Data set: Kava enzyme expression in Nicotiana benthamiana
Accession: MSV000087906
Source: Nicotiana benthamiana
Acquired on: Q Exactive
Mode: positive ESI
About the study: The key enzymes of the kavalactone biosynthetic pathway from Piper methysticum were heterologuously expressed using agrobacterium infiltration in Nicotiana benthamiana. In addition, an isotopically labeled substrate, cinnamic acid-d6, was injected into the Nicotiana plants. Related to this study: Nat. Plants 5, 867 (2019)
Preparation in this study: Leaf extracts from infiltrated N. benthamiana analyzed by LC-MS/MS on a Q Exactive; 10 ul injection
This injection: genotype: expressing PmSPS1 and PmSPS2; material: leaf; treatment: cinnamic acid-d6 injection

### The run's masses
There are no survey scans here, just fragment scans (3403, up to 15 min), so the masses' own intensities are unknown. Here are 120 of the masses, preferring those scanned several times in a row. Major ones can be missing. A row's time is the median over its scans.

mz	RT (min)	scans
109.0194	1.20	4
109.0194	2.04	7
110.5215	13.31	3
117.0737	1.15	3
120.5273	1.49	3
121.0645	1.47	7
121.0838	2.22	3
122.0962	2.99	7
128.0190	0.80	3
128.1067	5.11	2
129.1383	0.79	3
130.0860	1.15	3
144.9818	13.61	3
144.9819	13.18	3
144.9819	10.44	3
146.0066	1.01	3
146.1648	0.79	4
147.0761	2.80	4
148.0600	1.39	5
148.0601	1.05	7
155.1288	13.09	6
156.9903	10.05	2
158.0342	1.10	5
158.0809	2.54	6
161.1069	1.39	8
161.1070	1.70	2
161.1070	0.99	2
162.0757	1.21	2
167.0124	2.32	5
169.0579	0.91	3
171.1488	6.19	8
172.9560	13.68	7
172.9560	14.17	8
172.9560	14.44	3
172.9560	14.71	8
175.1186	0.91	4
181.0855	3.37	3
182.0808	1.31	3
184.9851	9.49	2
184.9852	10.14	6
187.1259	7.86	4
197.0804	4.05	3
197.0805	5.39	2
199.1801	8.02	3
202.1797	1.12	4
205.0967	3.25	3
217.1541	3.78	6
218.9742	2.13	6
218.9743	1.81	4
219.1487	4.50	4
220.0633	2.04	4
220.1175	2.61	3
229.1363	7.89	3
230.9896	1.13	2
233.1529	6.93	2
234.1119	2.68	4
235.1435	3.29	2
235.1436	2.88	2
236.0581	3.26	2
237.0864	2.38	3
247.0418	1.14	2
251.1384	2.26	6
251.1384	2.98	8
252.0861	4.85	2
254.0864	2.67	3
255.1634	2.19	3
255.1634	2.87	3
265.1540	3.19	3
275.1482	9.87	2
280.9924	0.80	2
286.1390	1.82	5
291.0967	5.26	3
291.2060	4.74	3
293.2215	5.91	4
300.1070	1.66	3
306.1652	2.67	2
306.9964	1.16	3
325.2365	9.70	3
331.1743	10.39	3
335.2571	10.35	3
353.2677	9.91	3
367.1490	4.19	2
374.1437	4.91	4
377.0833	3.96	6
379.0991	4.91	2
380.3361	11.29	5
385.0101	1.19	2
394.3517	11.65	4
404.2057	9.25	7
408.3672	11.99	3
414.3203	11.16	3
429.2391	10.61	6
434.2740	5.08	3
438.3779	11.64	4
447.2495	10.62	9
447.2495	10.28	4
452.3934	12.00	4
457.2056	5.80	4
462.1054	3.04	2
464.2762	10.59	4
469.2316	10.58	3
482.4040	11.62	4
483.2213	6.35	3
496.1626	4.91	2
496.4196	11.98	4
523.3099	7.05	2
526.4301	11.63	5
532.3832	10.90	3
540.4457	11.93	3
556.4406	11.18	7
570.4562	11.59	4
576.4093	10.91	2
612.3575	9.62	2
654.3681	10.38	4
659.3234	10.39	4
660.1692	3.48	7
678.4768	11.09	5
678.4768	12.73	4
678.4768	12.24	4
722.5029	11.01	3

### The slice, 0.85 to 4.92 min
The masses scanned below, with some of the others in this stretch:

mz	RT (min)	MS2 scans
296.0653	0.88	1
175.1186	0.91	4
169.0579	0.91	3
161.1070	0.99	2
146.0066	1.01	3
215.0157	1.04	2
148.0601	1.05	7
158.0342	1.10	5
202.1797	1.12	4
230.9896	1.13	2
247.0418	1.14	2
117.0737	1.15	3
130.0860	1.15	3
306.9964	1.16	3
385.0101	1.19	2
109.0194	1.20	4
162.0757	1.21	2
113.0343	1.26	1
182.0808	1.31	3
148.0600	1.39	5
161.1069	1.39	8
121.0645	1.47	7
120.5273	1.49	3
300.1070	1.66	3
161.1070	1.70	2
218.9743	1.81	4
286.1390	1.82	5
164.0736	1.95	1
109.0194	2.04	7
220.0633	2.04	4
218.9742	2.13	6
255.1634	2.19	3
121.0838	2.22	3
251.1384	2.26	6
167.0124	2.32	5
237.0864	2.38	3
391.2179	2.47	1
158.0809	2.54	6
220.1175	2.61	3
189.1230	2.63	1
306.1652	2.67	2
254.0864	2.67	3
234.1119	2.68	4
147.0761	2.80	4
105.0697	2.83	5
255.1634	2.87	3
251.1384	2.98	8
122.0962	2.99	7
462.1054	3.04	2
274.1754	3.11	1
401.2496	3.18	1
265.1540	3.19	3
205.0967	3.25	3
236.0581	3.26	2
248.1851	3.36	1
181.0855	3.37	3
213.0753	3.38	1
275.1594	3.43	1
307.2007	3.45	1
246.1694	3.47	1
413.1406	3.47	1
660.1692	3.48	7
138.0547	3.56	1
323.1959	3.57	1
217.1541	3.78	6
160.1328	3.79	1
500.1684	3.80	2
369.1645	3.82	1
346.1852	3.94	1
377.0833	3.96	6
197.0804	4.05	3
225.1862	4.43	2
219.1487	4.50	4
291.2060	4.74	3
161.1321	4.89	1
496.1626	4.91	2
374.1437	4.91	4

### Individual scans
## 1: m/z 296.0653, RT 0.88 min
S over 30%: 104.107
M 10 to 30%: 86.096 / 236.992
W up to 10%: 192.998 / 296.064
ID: Glycero-3-phosphocholine, C[N+](C)(C)CCOP(=O)([O-])OCC(O)CO; C8H20NO6P, [M+K]+. No standard was run. (p = 0.95).
Fragment ions: m/z 296.064 precursor; m/z 236.992 C5H11KO6P+ from *CCOP(=O)([O-])OCC(O)CO; m/z 104.107 C5H14NO+ choline; m/z 86.096 C5H12N+
Ranked candidates for C8H20NO6P [M+K]+: Glycero-3-phosphocholine, C[N+](C)(C)CCOP(=O)([O-])OCC(O)CO (0.95); not listed (0.05)

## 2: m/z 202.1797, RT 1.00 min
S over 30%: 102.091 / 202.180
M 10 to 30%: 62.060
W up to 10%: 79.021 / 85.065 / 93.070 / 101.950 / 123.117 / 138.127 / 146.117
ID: [M+H]+ of C11H23NO2, probably 4-Hydroxy-1-(2-hydroxyethyl)-2,2,6,6-tetramethylpiperidine, CC1(C)CC(O)CC(C)(C)N1CCO. (p = 0.78). Class: Piperidines.
Fragment ions: m/z 202.180 precursor; m/z 146.117 C7H16NO2+ (loss of C4H8); m/z 138.127 C9H16N+; m/z 123.117 C9H15+; m/z 102.091 C5H12NO+ (loss of C6H12O); m/z 85.065 C5H9O+ (loss of C6H15NO); m/z 62.060 C2H8NO+ (loss of C9H16O)
Ranked candidates for C11H23NO2 [M+H]+: 4-Hydroxy-1-(2-hydroxyethyl)-2,2,6,6-tetramethylpiperidine, CC1(C)CC(O)CC(C)(C)N1CCO (0.78); 1-(2-hydroxyethyl)-2,2,5,6-tetramethylpiperidin-4-ol, CC1C(O)CC(C)(C)N(CCO)C1C (0.04); 1-(2-hydroxyethyl)-2,2,5,5-tetramethylpiperidin-4-ol, CC1(C)CN(CCO)C(C)(C)CC1O (0.04); not listed (0.14)

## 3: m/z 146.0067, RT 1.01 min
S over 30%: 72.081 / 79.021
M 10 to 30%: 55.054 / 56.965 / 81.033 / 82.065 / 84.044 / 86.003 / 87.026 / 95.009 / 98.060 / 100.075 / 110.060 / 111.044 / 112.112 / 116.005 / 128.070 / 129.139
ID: Unknown.

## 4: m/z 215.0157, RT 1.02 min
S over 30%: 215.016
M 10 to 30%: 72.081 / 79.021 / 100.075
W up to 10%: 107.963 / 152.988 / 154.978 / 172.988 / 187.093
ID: Not annotated.

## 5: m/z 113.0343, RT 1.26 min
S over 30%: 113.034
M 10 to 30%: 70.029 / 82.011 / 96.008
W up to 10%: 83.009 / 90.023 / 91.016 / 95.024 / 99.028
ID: Likely formula C4H4N2O2 ([M+H]+, ion C4H5N2O2+). (p = 1.00).
Fragment ions: m/z 113.034 precursor; m/z 96.008 C4H2NO2+ (loss of NH3); m/z 95.024 C4H3N2O+ (loss of H2O); m/z 70.029 C3H4NO+ (loss of HNCO)
Ranked candidates for C4H4N2O2 [M+H]+: Uracil, O=c1cc[nH]c(=O)[nH]1 (0.26); 4-iminooxazin-3-one, N=c1cco[nH]c1=O (0.09); not listed (0.65)

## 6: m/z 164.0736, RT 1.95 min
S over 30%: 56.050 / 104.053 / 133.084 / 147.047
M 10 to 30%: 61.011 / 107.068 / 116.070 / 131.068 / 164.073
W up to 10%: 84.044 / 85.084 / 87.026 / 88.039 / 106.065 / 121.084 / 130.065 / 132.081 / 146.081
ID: Composition C6H14NO2S+; not identified further. (p = 1.00). Class: Carboxylic acids and derivatives.
Fragment ions: m/z 164.073 precursor; m/z 147.047 C6H11O2S+ (loss of NH3); m/z 116.070 C5H10NO2+ (loss of CH4S); m/z 104.053 C4H10NS+ (loss of C2H4O2); m/z 88.039 C3H6NO2+ (loss of C3H8S); m/z 87.026 C4H7S+ (loss of C2H7NO2); m/z 61.011 C2H5S+ (loss of C4H9NO2); m/z 56.050 C3H6N+ (loss of C3H8O2S)

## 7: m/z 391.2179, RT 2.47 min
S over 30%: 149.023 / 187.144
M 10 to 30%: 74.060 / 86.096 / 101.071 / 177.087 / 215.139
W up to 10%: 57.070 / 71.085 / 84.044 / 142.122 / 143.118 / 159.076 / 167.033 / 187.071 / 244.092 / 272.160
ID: Likely formula C16H30N4O7 ([M+H]+, ion C16H31N4O7+). (p = 1.00).
Fragment ions: m/z 272.160 C12H22N3O4+ (loss of C4H9NO3); m/z 215.139 C10H19N2O3+ (loss of C6H12N2O4); m/z 187.144 C9H19N2O2+; m/z 177.087 C6H13N2O4+; m/z 159.076 C6H11N2O3+; m/z 149.023 C8H5O3+; m/z 143.118 C7H15N2O+; m/z 101.071 C4H9N2O+; m/z 86.096 C5H12N+; m/z 74.060 C3H8NO+; m/z 71.085 C5H11+; m/z 57.070 C4H9+

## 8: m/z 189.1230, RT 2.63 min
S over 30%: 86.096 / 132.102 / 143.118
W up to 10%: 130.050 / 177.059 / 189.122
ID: Likely formula C8H16N2O3 ([M+H]+, ion C8H17N2O3+). (p = 0.98).
Fragment ions: m/z 189.122 precursor; m/z 143.118 C7H15N2O+ (loss of CH2O2); m/z 132.102 C6H14NO2+ (loss of C2H3NO); m/z 86.096 C5H12N+ (loss of C3H5NO3)
Ranked candidates for C8H16N2O3 [M+H]+: Gly-Ile, CCC(C)C(NC(=O)CN)C(=O)O (0.16); Gly-Leu, CC(C)CC(NC(=O)CN)C(=O)O (0.12); not listed (0.72)

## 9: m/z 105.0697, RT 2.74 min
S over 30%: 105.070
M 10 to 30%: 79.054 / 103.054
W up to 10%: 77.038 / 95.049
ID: Composition C8H9+; not identified further. (p = 1.00).
Fragment ions: m/z 105.070 precursor; m/z 79.054 C6H7+ (loss of C2H2); m/z 77.038 C6H5+ (loss of C2H4)

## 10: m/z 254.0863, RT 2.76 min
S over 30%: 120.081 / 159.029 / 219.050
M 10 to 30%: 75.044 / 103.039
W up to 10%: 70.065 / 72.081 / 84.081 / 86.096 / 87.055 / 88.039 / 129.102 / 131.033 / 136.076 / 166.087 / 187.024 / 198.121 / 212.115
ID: Likely formula C8H12O8 ([M+NH4]+, ion C8H16NO8+). (p = 0.95).
Fragment ions: m/z 219.050 C8H11O7+ (loss of H2O + NH3); m/z 187.024 C7H7O6+; m/z 159.029 C6H7O5+; m/z 131.033 C5H7O4+ (loss of C3H9NO4); m/z 103.039 C4H7O3+ (loss of C4H9NO5); m/z 75.044 C3H7O2+ (loss of C5H9NO6)
Ranked candidates for C8H12O8 [M+NH4]+: COC(=O)C(O)C(O)(C(=O)OC)C(=O)OC (in silico) (0.13); COC(=O)C(O)C(O)(CC(=O)O)C(=O)OC (0.09); not listed (0.78)

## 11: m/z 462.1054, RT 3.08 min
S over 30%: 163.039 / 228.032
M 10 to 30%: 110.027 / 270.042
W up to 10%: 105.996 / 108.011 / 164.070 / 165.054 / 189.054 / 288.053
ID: Composition C18H24NO11S+; not identified further. (p = 0.96).
Fragment ions: m/z 288.053 C11H14NO6S+ (loss of C7H10O5); m/z 270.042 C11H12NO5S+ (loss of C7H12O6); m/z 228.032 C9H10NO4S+; m/z 165.054 C9H9O3+; m/z 163.039 C9H7O3+; m/z 110.027 C2H8NO2S+; m/z 108.011 C2H6NO2S+; m/z 105.996 C2H4NO2S+

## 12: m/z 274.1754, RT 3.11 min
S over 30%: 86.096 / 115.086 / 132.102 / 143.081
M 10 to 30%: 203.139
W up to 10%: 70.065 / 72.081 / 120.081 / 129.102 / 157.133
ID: Likely formula C12H23N3O4 ([M+H]+, ion C12H24N3O4+). (p = 1.00).
Fragment ions: m/z 203.139 C9H19N2O3+ (loss of C3H5NO); m/z 157.133 C8H17N2O+ (loss of C4H7NO3); m/z 143.081 C6H11N2O2+ (loss of C6H13NO2); m/z 132.102 C6H14NO2+ (loss of C6H10N2O2); m/z 115.086 C5H11N2O+ (loss of C7H13NO3); m/z 86.096 C5H12N+ (loss of C7H12N2O4); m/z 72.081 C4H10N+
Ranked candidates for C12H23N3O4 [M+H]+: Ala-Ala-Leu, CC(C)CC(NC(=O)C(C)NC(=O)C(C)N)C(=O)O (0.19); Ala-Ala-Ile, CCC(C)C(NC(=O)C(C)NC(=O)C(C)N)C(=O)O (0.14); not listed (0.67)

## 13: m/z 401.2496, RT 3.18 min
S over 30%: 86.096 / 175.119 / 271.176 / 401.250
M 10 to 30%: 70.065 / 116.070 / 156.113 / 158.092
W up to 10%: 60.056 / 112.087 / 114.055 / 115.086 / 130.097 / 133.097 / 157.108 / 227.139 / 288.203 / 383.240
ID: Likely formula C17H32N6O5 ([M+H]+, ion C17H33N6O5+). (p = 0.99).
Fragment ions: m/z 401.250 precursor; m/z 271.176 C12H23N4O3+ (loss of C5H10N2O2); m/z 227.139 C11H19N2O3+ (loss of C6H14N4O2); m/z 175.119 C6H15N4O2+; m/z 158.092 C6H12N3O2+; m/z 156.113 C7H14N3O+; m/z 116.070 C5H10NO2+; m/z 115.086 C5H11N2O+; m/z 112.087 C5H10N3+; m/z 86.096 C5H12N+; m/z 70.065 C4H8N+

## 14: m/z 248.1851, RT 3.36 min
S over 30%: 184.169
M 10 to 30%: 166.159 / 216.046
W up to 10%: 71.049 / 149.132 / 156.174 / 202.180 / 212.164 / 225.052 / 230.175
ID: Likely formula C12H25NO4 ([M+H]+, ion C12H26NO4+). (p = 0.99).
Fragment ions: m/z 230.175 C12H24NO3+ (loss of H2O); m/z 212.164 C12H22NO2+ (loss of 2 H2O); m/z 202.180 C11H24NO2+ (loss of CH2O2); m/z 184.169 C11H22NO+ (loss of CH2O2 + H2O); m/z 166.159 C11H20N+; m/z 149.132 C11H17+; m/z 71.049 C4H7O+ (loss of C8H19NO3)

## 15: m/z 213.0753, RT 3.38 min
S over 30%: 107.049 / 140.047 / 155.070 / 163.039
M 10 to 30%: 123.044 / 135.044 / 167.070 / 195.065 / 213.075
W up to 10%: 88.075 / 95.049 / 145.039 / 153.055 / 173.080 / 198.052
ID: Composition C10H13O5+; not identified further. (p = 1.00).
Fragment ions: m/z 213.075 precursor; m/z 195.065 C10H11O4+ (loss of H2O); m/z 167.070 C9H11O3+ (loss of CH2O2); m/z 163.039 C9H7O3+; m/z 155.070 C8H11O3+ (loss of C2H2O2); m/z 140.047 C7H8O3+•; m/z 135.044 C8H7O2+ (loss of C2H6O3); m/z 123.044 C7H7O2+ (loss of C3H6O3); m/z 107.049 C7H7O+ (loss of C3H6O4)

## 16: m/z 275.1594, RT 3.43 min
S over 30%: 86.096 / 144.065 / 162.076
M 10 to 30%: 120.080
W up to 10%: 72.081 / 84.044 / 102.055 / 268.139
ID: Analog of Leu-Glu (CC(C)CC(N)C(=O)NC(CCC(=O)O)C(=O)O); mass difference +14.0157, +CH2. (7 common, 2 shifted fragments) Likely C12H22N2O5, observed as [M+H]+. Most simply one more CH2 (methylated form or homolog), position undetermined. Treat the relationship as a lead only.
Fragment ions: m/z 162.076 C6H12NO4+ (loss of C6H11NO); m/z 144.065 C6H10NO3+ (loss of C6H13NO2); m/z 102.055 C4H8NO2+ (loss of C8H15NO3); m/z 86.096 C5H12N+ (loss of C7H11NO5); m/z 84.044 C4H6NO+ (loss of C8H17NO4); m/z 72.081 C4H10N+

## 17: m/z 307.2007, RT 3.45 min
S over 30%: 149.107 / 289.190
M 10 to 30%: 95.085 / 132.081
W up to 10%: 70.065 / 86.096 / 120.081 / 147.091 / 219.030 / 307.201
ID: Likely formula C17H26N2O3 ([M+H]+, ion C17H27N2O3+). (p = 0.96).
Fragment ions: m/z 307.201 precursor; m/z 289.190 C17H25N2O2+ (loss of H2O); m/z 149.107 C9H13N2+ (loss of C8H14O3); m/z 147.091 C9H11N2+ (loss of C8H16O3); m/z 132.081 C9H10N+ (loss of C8H17NO3); m/z 95.085 C7H11+; m/z 86.096 C5H12N+; m/z 70.065 C4H8N+
Ranked candidates for C17H26N2O3 [M+H]+: CC(O)C(O)CCCCC(=O)N1CCCC1c1cccnc1 (in silico) (0.07); O=C(CCCCCC(O)CO)N1CCCC1c1cccnc1 (in silico) (0.03); not listed (0.90)

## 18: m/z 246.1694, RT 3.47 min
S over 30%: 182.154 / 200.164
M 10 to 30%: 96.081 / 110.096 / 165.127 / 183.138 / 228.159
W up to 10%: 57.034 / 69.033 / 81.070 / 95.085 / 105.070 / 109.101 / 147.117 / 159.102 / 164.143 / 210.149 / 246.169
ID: Composition C12H24NO4+; not identified further. (p = 1.00). Class: Carboxylic acids and derivatives.
Fragment ions: m/z 246.169 precursor; m/z 228.159 C12H22NO3+ (loss of H2O); m/z 200.164 C11H22NO2+ (loss of CH2O2); m/z 183.138 C11H19O2+ (loss of CH5NO2); m/z 182.154 C11H20NO+ (loss of CH2O2 + H2O); m/z 165.127 C11H17O+; m/z 164.143 C11H18N+; m/z 147.117 C11H15+; m/z 110.096 C7H12N+ (loss of C5H12O4); m/z 96.081 C6H10N+ (loss of C6H14O4); m/z 95.085 C7H11+ (loss of C5H13NO4); m/z 57.034 C3H5O+ (loss of C9H19NO3)

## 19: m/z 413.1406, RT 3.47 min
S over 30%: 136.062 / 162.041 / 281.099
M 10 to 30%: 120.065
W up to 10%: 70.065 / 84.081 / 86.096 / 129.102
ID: Level 2: N6-Threonylcarbamoyladenosine | C15H20N6O8 | [M+H]+ | CC(O)C(NC(=O)Nc1ncnc2c1ncn2C1OC(CO)C(O)C1O)C(=O)O.
Fragment ions: m/z 281.099 C10H13N6O4+ from *n1cnc2c(NC(=O)NC(C(=O)O)C(C)O)ncnc21; m/z 162.041 C6H4N5O+; m/z 136.062 C5H6N5+ protonated adenine; m/z 120.065 C4H10NO3+ from *NC(C(=O)O)C(C)O

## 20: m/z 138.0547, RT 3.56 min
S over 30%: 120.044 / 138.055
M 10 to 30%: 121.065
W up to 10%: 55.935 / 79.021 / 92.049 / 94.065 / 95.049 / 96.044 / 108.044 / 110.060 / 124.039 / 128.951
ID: Composition C7H8NO2+; not identified further. (p = 1.00).
Fragment ions: m/z 138.055 precursor; m/z 120.044 C7H6NO+ (loss of H2O); m/z 110.060 C6H8NO+ (loss of CO); m/z 96.044 C5H6NO+ (loss of C2H2O); m/z 92.049 C6H6N+ (loss of CH2O2)

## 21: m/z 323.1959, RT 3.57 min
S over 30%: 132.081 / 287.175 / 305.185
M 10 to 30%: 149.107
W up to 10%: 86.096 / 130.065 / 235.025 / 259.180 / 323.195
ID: Tentative composition C17H27N2O4+. (p = 0.69).
Fragment ions: m/z 323.195 precursor; m/z 305.185 C17H25N2O3+ (loss of H2O); m/z 287.175 C17H23N2O2+ (loss of 2 H2O); m/z 259.180 C16H23N2O+ (loss of CH2O2 + H2O); m/z 149.107 C9H13N2+ (loss of C8H14O4); m/z 132.081 C9H10N+ (loss of C8H17NO4)

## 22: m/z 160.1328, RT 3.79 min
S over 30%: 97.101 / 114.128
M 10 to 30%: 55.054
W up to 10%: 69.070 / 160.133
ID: Composition C8H18NO2+; not identified further. (p = 1.00). Class: Carboxylic acids and derivatives.
Fragment ions: m/z 160.133 precursor; m/z 114.128 C7H16N+ (loss of CH2O2); m/z 97.101 C7H13+ (loss of CH5NO2); m/z 55.054 C4H7+ (loss of C4H11NO2)

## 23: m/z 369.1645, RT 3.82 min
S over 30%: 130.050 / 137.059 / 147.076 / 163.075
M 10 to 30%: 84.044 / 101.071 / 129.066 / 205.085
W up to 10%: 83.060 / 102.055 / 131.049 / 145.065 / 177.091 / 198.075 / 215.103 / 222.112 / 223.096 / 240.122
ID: Likely formula C17H24N2O7 ([M+H]+, ion C17H25N2O7+). (p = 1.00).
Fragment ions: m/z 240.122 C12H18NO4+ (loss of C5H7NO3); m/z 222.112 C12H16NO3+ (loss of C5H9NO4); m/z 205.085 C12H13O3+ (loss of C5H12N2O4); m/z 177.091 C11H13O2+ (loss of C6H12N2O5); m/z 163.075 C10H11O2+; m/z 147.076 C5H11N2O3+; m/z 137.059 C8H9O2+; m/z 131.049 C9H7O+; m/z 130.050 C5H8NO3+; m/z 129.066 C5H9N2O2+; m/z 102.055 C4H8NO2+; m/z 101.071 C4H9N2O+; m/z 84.044 C4H6NO+; m/z 83.060 C4H7N2+
Ranked candidates for C17H24N2O7 [M+H]+: COc1cc(CCC(O)CC(=O)NC(CCC(N)=O)C(=O)O)ccc1O (in silico) (0.20); not listed (0.80)

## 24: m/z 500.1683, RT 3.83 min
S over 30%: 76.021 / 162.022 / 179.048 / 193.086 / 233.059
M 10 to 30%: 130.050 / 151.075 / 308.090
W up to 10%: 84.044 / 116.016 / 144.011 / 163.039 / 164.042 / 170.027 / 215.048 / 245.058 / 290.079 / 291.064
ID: Likely formula C21H29N3O9S ([M+H]+, ion C21H30N3O9S+). (p = 0.99). Class: Carboxylic acids and derivatives.
Fragment ions: m/z 308.090 C10H18N3O6S+ (loss of C11H12O3); m/z 245.058 C9H13N2O4S+; m/z 193.086 C11H13O3+; m/z 163.039 C9H7O3+; m/z 162.022 C5H8NO3S+; m/z 151.075 C9H11O2+; m/z 144.011 C5H6NO2S+; m/z 130.050 C5H8NO3+; m/z 76.021 C2H6NS+

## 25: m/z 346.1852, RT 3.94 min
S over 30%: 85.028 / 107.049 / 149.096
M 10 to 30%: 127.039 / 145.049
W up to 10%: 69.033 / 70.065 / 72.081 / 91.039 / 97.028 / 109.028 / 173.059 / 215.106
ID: Composition C16H28NO7+; not identified further. (p = 1.00).
Fragment ions: m/z 173.059 C11H9O2+; m/z 149.096 C10H13O+ (loss of C6H15NO6); m/z 145.049 C6H9O4+; m/z 127.039 C6H7O3+; m/z 107.049 C7H7O+; m/z 97.028 C5H5O2+; m/z 85.028 C4H5O2+

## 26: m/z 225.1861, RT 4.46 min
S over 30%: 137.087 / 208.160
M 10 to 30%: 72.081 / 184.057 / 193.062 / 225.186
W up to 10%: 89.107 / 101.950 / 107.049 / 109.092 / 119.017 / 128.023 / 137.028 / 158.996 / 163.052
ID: Losses from the precursor: NH3 to 208.160.

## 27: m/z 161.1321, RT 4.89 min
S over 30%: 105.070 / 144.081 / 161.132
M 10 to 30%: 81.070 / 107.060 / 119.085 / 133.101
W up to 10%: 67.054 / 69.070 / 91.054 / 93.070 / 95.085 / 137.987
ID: Composition C12H17+; not identified further. (p = 0.99).
Fragment ions: m/z 161.132 precursor; m/z 133.101 C10H13+ (loss of C2H4); m/z 119.085 C9H11+ (loss of C3H6); m/z 105.070 C8H9+ (loss of C4H8); m/z 93.070 C7H9+ (loss of C5H8); m/z 91.054 C7H7+ (loss of C5H10); m/z 81.070 C6H9+ (loss of C6H8); m/z 69.070 C5H9+ (loss of C7H8); m/z 67.054 C5H7+ (loss of C7H10)

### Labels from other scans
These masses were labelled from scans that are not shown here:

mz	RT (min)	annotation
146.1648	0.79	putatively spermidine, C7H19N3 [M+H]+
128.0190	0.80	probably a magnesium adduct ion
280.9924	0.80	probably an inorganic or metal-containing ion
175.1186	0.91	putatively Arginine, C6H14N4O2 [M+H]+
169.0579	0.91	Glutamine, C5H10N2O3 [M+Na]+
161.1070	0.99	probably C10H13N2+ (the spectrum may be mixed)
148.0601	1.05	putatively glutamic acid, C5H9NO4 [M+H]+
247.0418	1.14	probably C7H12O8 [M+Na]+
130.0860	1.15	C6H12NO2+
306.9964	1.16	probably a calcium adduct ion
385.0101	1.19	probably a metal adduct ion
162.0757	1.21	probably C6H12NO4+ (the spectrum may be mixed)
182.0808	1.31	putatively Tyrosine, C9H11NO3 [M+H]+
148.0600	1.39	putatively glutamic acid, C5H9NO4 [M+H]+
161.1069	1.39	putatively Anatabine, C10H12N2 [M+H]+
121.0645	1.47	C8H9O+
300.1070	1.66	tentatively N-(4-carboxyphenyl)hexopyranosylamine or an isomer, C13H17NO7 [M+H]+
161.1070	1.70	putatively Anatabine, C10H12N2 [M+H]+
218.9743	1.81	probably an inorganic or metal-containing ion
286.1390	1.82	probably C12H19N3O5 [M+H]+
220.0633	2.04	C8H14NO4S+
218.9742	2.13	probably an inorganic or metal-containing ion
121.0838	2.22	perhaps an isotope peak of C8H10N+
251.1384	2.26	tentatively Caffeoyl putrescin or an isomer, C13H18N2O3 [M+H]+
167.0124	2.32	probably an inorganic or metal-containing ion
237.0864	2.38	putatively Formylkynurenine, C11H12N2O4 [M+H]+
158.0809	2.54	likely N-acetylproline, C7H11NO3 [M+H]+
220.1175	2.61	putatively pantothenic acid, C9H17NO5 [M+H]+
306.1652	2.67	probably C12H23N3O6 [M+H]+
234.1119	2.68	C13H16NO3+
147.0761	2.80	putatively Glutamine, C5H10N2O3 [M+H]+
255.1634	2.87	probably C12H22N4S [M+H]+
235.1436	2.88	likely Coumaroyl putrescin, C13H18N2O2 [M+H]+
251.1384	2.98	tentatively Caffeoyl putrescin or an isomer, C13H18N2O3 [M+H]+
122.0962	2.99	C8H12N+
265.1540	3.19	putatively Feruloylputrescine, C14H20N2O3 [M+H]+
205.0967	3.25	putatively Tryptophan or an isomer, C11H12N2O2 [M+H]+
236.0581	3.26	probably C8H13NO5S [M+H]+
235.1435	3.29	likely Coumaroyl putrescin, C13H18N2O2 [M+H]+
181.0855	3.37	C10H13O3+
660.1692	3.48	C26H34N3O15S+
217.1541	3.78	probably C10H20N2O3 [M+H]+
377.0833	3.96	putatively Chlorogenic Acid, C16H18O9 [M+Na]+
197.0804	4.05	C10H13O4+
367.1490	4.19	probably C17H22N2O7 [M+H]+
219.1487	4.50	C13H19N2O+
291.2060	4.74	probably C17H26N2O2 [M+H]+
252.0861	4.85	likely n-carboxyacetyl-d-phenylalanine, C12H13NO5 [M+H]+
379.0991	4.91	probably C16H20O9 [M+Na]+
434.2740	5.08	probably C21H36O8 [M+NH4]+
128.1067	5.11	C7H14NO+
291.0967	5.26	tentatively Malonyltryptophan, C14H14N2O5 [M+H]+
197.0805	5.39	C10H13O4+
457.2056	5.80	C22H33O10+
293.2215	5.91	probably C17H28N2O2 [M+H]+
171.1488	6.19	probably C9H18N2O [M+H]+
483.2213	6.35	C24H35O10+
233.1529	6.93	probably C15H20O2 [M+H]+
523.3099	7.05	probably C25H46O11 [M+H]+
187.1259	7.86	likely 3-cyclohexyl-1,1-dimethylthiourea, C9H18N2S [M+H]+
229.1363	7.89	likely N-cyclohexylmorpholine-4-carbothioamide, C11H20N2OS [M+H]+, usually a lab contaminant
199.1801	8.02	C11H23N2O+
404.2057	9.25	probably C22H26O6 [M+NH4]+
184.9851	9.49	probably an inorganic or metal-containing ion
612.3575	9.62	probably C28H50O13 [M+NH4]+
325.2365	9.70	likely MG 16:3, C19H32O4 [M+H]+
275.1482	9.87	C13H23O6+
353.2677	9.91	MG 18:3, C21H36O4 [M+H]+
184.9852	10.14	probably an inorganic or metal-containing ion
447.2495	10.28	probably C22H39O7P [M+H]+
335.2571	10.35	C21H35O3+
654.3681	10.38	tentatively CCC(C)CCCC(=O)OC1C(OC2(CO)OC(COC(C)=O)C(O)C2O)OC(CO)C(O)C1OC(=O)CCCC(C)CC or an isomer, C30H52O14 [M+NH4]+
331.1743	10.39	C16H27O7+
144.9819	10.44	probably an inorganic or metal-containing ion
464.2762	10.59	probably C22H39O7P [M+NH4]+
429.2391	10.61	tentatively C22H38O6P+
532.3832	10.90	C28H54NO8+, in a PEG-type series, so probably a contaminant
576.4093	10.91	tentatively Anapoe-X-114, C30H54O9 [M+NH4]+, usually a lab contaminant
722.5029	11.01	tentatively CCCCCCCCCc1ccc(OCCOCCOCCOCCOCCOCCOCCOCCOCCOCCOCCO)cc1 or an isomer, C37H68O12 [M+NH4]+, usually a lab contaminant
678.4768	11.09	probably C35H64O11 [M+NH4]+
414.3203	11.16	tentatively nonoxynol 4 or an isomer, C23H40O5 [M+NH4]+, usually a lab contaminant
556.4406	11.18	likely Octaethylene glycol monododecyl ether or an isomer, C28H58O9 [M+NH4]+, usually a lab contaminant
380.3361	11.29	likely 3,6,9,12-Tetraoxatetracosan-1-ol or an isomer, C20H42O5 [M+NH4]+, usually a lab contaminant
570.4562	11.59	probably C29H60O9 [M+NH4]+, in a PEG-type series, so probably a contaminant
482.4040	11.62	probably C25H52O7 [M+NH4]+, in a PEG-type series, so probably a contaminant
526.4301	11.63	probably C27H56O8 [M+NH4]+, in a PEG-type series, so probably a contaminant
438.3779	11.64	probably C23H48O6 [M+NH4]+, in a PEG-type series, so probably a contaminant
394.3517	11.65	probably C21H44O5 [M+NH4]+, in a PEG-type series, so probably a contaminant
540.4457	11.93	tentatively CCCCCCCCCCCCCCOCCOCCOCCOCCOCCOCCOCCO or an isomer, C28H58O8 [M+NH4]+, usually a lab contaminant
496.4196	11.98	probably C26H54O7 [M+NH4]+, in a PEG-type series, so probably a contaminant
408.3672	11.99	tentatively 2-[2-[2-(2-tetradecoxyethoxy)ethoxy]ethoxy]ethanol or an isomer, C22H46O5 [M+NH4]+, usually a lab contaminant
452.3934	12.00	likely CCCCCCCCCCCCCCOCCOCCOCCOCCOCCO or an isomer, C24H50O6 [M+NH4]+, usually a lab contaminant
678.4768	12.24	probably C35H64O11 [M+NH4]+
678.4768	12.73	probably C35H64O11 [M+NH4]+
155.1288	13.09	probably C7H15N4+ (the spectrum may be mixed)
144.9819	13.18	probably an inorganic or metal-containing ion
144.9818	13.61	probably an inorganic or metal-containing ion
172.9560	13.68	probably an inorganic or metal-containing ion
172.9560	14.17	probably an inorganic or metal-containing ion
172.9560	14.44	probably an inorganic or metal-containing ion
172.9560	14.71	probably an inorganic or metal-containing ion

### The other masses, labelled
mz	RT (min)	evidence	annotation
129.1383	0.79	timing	probably [M+H-NH3]+ of the molecule that gives 146.1648 (putatively spermidine)
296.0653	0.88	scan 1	Glycero-3-phosphocholine, C8H20NO6P [M+K]+
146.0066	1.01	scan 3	unknown
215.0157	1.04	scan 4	unknown
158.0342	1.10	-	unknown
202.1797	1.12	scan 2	likely 4-Hydroxy-1-(2-hydroxyethyl)-2,2,6,6-tetramethylpiperidine, C11H23NO2 [M+H]+, usually a lab contaminant
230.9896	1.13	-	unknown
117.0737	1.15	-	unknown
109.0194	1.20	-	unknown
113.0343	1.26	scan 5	probably C4H4N2O2 [M+H]+
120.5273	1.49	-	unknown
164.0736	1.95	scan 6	C6H14NO2S+
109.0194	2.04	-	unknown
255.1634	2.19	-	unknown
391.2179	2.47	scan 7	probably C16H30N4O7 [M+H]+
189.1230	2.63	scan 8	probably C8H16N2O3 [M+H]+
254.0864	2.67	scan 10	probably C8H12O8 [M+NH4]+
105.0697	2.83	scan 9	C8H9+
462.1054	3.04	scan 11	C18H24NO11S+
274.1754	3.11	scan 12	probably C12H23N3O4 [M+H]+
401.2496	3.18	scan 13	probably C17H32N6O5 [M+H]+
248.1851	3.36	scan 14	probably C12H25NO4 [M+H]+
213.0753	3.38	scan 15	C10H13O5+
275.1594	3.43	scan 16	probably C12H22N2O5 [M+H]+
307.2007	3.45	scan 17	probably C17H26N2O3 [M+H]+
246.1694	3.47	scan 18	C12H24NO4+
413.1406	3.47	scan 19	putatively N6-Threonylcarbamoyladenosine, C15H20N6O8 [M+H]+
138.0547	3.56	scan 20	C7H8NO2+
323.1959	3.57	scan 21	tentatively C17H27N2O4+
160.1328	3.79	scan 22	C8H18NO2+
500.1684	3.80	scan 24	probably C21H29N3O9S [M+H]+
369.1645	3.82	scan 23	probably C17H24N2O7 [M+H]+
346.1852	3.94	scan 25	C16H28NO7+
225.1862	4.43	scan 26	unknown
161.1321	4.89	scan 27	C12H17+
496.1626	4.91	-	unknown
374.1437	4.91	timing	probably [M+NH4]+ of the molecule that gives 379.0991 (C16H20O9)
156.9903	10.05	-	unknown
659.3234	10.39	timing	probably [M+Na]+ of the molecule that gives 654.3681 (C30H52O14)
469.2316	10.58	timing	probably [M+Na]+ of the molecule that gives 464.2762 (C22H39O7P)
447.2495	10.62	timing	probably [M+H]+ of the molecule that gives 464.2762 (C22H39O7P)
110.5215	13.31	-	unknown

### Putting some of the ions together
- At 0.79 min, 2 masses probably come from one molecule, putatively spermidine (C7H19N3): 146.1648 [M+H]+ and 129.1383 [M+H-NH3]+.
- At 4.91 min, 2 masses probably come from one molecule, C16H20O9: 379.0991 [M+Na]+ and 374.1437 [M+NH4]+.
- At 10.38 min, 2 masses probably come from one molecule, tentatively CCC(C)CCCC(=O)OC1C(OC2(CO)OC(COC(C)=O)C(O)C2O)OC(CO)C(O)C1OC(=O)CCCC(C)CC or an isomer (C30H52O14): 654.3681 [M+NH4]+ and 659.3234 [M+Na]+.
- At 10.59 min, 3 masses probably come from one molecule, C22H39O7P: 464.2762 [M+NH4]+, 447.2495 [M+H]+ and 469.2316 [M+Na]+.